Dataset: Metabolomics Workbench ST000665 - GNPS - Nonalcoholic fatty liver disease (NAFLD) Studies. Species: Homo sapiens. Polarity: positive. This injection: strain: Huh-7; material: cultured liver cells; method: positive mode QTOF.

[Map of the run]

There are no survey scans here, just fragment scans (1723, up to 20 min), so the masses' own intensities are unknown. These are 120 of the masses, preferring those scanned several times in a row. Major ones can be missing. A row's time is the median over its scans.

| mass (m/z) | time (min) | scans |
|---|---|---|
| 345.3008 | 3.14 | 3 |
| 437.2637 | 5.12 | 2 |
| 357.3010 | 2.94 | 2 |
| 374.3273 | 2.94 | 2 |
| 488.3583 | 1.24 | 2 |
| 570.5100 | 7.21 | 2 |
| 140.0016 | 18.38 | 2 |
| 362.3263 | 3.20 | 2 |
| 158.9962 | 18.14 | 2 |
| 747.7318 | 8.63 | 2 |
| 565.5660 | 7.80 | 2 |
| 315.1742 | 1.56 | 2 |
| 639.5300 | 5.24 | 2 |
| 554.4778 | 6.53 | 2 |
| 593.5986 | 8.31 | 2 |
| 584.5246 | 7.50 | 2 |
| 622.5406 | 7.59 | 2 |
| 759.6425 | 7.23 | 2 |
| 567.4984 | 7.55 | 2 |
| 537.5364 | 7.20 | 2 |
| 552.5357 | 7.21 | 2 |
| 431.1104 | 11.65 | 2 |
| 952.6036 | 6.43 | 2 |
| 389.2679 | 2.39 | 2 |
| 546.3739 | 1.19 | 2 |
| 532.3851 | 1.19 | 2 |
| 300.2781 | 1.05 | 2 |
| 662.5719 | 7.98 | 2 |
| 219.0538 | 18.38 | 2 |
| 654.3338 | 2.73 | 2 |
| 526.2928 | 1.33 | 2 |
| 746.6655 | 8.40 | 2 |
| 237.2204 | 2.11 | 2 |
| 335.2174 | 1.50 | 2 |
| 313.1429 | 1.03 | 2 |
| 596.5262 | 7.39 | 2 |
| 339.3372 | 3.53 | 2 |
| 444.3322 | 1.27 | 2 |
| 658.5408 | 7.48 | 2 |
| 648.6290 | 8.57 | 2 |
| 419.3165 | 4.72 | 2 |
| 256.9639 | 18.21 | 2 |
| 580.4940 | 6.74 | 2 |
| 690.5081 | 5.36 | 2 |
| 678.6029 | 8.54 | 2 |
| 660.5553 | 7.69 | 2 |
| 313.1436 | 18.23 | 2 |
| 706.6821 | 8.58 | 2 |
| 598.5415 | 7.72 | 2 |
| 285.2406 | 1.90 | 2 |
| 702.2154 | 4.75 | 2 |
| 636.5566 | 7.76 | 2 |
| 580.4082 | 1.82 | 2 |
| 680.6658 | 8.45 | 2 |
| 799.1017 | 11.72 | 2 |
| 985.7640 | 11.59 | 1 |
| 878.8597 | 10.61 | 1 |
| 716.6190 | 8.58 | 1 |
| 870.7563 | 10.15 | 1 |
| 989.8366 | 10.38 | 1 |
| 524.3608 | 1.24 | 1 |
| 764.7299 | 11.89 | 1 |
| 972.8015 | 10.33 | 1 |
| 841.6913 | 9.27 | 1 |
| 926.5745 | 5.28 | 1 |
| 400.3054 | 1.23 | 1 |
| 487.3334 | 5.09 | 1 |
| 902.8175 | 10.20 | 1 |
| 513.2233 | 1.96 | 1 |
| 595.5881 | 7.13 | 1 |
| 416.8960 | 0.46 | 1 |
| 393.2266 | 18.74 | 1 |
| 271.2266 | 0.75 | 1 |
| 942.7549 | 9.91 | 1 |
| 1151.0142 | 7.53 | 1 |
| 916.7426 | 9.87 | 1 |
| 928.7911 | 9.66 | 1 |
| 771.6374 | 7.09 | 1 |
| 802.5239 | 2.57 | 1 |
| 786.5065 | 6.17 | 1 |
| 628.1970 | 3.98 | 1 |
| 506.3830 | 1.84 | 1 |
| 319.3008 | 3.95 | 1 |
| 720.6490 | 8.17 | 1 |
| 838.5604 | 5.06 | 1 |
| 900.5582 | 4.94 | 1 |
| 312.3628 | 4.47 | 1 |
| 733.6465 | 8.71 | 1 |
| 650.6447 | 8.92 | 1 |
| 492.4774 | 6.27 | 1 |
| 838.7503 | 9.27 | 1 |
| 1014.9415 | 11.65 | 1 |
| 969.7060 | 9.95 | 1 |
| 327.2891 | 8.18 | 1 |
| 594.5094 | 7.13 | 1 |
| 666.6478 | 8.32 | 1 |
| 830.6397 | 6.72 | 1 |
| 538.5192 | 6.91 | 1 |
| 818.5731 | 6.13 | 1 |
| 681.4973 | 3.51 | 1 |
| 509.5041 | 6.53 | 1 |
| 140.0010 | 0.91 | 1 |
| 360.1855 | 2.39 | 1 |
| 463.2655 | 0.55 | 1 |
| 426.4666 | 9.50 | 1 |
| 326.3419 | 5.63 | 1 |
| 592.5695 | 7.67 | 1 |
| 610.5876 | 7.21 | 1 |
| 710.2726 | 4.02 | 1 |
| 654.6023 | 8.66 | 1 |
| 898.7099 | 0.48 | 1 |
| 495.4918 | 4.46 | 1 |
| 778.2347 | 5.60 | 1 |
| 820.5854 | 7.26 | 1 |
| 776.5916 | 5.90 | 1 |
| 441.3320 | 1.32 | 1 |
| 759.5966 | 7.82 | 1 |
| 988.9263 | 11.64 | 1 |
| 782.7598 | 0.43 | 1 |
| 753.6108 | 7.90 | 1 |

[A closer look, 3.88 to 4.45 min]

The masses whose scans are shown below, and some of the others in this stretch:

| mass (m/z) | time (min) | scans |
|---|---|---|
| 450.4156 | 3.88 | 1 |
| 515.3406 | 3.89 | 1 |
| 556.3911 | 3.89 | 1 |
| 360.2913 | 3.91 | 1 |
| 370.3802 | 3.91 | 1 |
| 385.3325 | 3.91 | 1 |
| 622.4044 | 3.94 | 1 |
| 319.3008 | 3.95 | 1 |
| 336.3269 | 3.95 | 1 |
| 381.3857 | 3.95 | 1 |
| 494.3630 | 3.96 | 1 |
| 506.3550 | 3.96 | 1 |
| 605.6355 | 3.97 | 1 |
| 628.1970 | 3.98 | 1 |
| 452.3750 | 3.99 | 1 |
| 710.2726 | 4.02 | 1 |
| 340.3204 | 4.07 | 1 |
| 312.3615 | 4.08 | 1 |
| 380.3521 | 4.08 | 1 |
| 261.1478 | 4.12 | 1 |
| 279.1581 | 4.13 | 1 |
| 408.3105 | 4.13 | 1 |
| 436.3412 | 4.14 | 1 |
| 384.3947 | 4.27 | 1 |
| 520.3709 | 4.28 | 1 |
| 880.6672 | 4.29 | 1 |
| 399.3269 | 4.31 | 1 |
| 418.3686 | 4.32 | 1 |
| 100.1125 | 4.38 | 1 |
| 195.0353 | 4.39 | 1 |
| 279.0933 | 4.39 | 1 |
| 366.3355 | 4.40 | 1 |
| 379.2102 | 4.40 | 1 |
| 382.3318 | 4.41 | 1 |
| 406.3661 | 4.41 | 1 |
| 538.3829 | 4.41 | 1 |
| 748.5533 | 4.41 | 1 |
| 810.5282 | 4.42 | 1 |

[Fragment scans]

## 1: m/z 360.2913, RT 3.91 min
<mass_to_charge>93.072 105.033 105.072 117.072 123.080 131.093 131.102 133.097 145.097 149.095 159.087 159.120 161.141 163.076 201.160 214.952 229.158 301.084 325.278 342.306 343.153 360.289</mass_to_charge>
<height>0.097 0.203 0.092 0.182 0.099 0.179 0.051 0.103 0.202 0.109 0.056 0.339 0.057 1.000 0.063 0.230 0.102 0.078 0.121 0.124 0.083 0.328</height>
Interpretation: Ion formula probably C23H38NO2+. This scan alone may not settle the call.
Candidates for C23H37NO2 [M+H]+, with the chance of each:
- CCC1OC(=O)C2CC3CCCCC3C(C=CC3CCCC(C)N3C)C12, p=29%
- CC(=O)C1C(N(C)C)CC2C3CC=C4CC(O)CCC4(C)C3CCC21C, p=4%
- other, p=67%
Peak formulas, by exact mass:
- m/z 360.289 C23H38NO2+ precursor
- m/z 325.278 C23H35N+•
- m/z 229.158 C16H21O+
- m/z 163.076 C10H11O2+
- m/z 149.095 C10H13O+
- m/z 123.080 C8H11O+
- m/z 105.033 C7H5O+

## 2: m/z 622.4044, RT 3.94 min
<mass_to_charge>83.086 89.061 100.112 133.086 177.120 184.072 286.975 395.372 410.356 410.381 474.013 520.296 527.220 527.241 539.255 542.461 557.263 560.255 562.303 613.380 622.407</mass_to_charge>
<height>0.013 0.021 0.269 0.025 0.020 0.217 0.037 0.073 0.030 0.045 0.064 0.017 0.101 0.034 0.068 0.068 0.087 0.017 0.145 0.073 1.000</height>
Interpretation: Composition C31H61NO9P+; not identified further. This scan alone may not settle the call.

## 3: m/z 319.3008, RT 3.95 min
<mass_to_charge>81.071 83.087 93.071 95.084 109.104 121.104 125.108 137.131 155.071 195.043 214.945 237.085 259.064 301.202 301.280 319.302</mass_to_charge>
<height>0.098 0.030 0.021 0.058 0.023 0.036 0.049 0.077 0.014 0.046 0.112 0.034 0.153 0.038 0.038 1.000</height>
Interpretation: Ion formula probably C22H39O+. This scan alone may not settle the call.

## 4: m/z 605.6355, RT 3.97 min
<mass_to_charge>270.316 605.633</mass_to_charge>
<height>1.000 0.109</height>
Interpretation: Ranked ion formulas (unconfirmed): C40H81N2O+ 0.30.

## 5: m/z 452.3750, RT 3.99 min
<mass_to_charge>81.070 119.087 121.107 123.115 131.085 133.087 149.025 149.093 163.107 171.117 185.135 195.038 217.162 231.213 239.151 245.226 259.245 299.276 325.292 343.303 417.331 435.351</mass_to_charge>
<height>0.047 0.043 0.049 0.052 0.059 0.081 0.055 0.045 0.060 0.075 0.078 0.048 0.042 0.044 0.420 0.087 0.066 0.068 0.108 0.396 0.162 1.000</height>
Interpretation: Composition C27H50NO4+; not identified further. Likely class: Glycerolipids. This scan alone may not settle the call.
Peak formulas, by exact mass:
- m/z 435.351 C27H47O4+ (loss of NH3)
- m/z 245.226 C18H29+
- m/z 239.151 C13H21NO3+•
- m/z 171.117 C13H15+
- m/z 131.085 C10H11+
- m/z 119.087 C9H11+
- m/z 81.070 C6H9+

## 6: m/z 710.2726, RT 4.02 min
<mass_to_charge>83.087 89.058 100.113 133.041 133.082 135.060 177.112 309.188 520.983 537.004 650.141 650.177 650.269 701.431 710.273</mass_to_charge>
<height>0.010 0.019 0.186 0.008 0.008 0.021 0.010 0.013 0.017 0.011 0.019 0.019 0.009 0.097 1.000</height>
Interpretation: By mass alone: 100.113 C6H14N+, 83.087 C6H11+.

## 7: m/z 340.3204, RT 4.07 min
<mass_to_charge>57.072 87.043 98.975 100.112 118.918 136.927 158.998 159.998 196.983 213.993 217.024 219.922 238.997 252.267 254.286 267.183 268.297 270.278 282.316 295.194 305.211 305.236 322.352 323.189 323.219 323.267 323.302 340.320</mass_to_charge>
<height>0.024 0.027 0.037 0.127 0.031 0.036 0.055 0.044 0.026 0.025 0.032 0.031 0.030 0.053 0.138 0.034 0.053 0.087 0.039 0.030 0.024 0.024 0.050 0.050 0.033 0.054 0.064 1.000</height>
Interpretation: Ion formula probably C21H42NO2+.

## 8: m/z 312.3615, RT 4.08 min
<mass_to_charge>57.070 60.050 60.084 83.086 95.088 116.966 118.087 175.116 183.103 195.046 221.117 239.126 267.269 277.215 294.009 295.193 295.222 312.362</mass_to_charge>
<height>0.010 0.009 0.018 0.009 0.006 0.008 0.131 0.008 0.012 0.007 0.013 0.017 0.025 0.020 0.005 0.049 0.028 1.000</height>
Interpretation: Ion formula probably C21H46N+.

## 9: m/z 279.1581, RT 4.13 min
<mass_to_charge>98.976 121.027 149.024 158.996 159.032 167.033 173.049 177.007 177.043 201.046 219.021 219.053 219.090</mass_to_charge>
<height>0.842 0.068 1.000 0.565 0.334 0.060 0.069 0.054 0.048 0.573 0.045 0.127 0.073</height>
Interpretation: Ion formula probably C16H23O4+. May be an in-source fragment. Some main peaks are unassigned, so the spectrum may be mixed.

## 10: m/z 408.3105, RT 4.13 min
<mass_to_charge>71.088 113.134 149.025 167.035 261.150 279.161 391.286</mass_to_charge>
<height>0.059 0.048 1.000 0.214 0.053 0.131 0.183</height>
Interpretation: Likely formula C24H38O4 ([M+NH4]+, ion C24H42NO4+). Likely class: Benzene and substituted derivatives.
Peak formulas, by exact mass:
- m/z 391.286 C24H39O4+ (loss of NH3)
- m/z 279.161 C16H23O4+
- m/z 167.035 C8H7O4+
- m/z 149.025 C8H5O3+

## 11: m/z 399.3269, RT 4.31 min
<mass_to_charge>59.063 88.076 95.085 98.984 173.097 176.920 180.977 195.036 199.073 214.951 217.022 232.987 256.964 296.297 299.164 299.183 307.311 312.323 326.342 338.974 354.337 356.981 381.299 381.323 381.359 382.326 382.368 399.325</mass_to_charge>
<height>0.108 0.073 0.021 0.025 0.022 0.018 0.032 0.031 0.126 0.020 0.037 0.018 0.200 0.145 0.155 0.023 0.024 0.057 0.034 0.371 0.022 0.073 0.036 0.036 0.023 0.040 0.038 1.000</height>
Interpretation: By mass alone: 95.085 C7H11+, 88.076 C4H10NO+.

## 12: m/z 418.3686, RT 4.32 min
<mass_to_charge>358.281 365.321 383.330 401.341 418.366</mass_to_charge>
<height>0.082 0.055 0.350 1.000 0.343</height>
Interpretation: Ion formula probably C27H48NO2+. Another ion of the same compound would help confirm this.
Peak formulas, by exact mass:
- m/z 418.366 C27H48NO2+ precursor
- m/z 401.341 C27H45O2+ (loss of NH3)
- m/z 383.330 C27H43O+ (loss of H2O + NH3)
- m/z 365.321 C27H41+ (loss of 2 H2O + NH3)

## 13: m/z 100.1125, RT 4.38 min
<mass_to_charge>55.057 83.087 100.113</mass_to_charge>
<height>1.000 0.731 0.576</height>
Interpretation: Composition C6H14N+; not identified further.

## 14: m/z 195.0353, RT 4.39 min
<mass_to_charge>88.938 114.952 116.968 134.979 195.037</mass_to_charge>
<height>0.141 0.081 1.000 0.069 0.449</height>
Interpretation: Likely inorganic or metal-containing ion.

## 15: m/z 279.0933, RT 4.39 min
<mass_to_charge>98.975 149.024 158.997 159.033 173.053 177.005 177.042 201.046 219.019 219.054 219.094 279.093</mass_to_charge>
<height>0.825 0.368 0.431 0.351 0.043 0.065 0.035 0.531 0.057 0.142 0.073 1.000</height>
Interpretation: Composition C18H16OP+; not identified further. Some main peaks are unassigned, so the spectrum may be mixed.

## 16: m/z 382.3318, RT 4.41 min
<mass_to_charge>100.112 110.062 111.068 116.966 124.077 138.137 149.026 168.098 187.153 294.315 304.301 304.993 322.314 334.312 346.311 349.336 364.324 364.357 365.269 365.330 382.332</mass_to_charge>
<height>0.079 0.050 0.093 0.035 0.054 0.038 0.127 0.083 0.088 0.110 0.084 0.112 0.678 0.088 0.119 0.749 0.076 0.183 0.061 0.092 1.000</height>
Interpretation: Ion formula probably C23H44NO3+.

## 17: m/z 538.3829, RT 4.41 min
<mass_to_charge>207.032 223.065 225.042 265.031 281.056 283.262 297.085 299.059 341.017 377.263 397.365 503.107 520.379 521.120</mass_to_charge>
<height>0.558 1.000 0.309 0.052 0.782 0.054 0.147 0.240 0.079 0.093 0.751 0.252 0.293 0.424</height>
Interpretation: Composition C27H57NO7P+; not identified further.

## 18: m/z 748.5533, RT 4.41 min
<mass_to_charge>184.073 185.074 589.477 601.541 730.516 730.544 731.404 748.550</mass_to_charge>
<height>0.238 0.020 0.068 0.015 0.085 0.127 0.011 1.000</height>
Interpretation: Neutral losses: H2O to 730.544. Ranked ion formulas (unconfirmed): C40H79NO9P+ 0.49.

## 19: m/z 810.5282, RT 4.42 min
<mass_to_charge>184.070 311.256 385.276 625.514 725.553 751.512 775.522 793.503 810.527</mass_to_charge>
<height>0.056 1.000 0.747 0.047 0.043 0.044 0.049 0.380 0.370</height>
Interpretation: Composition C44H77NO10P+; not identified further. Likely class: Glycerophospholipids.
Peak formulas, by exact mass:
- m/z 810.527 C44H77NO10P+ precursor
- m/z 793.503 C44H74O10P+ (loss of NH3)
- m/z 385.276 C25H37O3+

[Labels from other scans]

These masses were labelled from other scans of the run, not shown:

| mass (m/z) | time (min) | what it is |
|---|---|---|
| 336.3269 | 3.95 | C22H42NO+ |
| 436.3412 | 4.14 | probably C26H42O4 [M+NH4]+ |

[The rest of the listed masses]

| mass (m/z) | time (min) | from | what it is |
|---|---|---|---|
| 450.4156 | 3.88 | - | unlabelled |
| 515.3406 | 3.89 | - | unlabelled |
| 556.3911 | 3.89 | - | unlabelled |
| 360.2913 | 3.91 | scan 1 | tentatively C23H38NO2+ |
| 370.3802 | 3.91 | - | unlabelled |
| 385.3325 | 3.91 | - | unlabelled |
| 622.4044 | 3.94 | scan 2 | probably C31H61NO9P+ |
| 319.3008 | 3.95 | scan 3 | tentatively C22H39O+ |
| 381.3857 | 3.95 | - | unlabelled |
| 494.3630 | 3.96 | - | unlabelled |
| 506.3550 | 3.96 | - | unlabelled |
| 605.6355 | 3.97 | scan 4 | unlabelled |
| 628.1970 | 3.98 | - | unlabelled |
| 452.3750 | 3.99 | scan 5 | probably C27H50NO4+ |
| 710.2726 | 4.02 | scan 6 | unlabelled |
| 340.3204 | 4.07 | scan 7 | tentatively C21H42NO2+ |
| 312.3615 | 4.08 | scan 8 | tentatively C21H46N+ |
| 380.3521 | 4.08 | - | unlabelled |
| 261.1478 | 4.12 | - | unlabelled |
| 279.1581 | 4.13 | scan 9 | tentatively C16H23O4+ (the spectrum may be mixed) |
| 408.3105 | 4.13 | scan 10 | probably C24H38O4 [M+NH4]+ |
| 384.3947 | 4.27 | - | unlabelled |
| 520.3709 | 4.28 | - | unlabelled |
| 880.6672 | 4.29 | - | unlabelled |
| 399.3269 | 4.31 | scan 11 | unlabelled |
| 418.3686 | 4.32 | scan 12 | tentatively C27H48NO2+ |
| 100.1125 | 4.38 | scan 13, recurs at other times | probably C6H14N+ (perhaps background, or a peak's tail) |
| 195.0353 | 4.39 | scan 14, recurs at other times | probably an inorganic or metal-containing ion (perhaps background, or a peak's tail) |
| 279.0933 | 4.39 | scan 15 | probably C18H16OP+ (the spectrum may be mixed) |
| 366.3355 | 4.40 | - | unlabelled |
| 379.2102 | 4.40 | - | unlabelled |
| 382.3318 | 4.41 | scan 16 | tentatively C23H44NO3+ |
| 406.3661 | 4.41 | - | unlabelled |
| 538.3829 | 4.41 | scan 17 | probably C27H57NO7P+ |
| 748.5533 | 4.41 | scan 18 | unlabelled |
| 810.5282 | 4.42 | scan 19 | C44H77NO10P+ |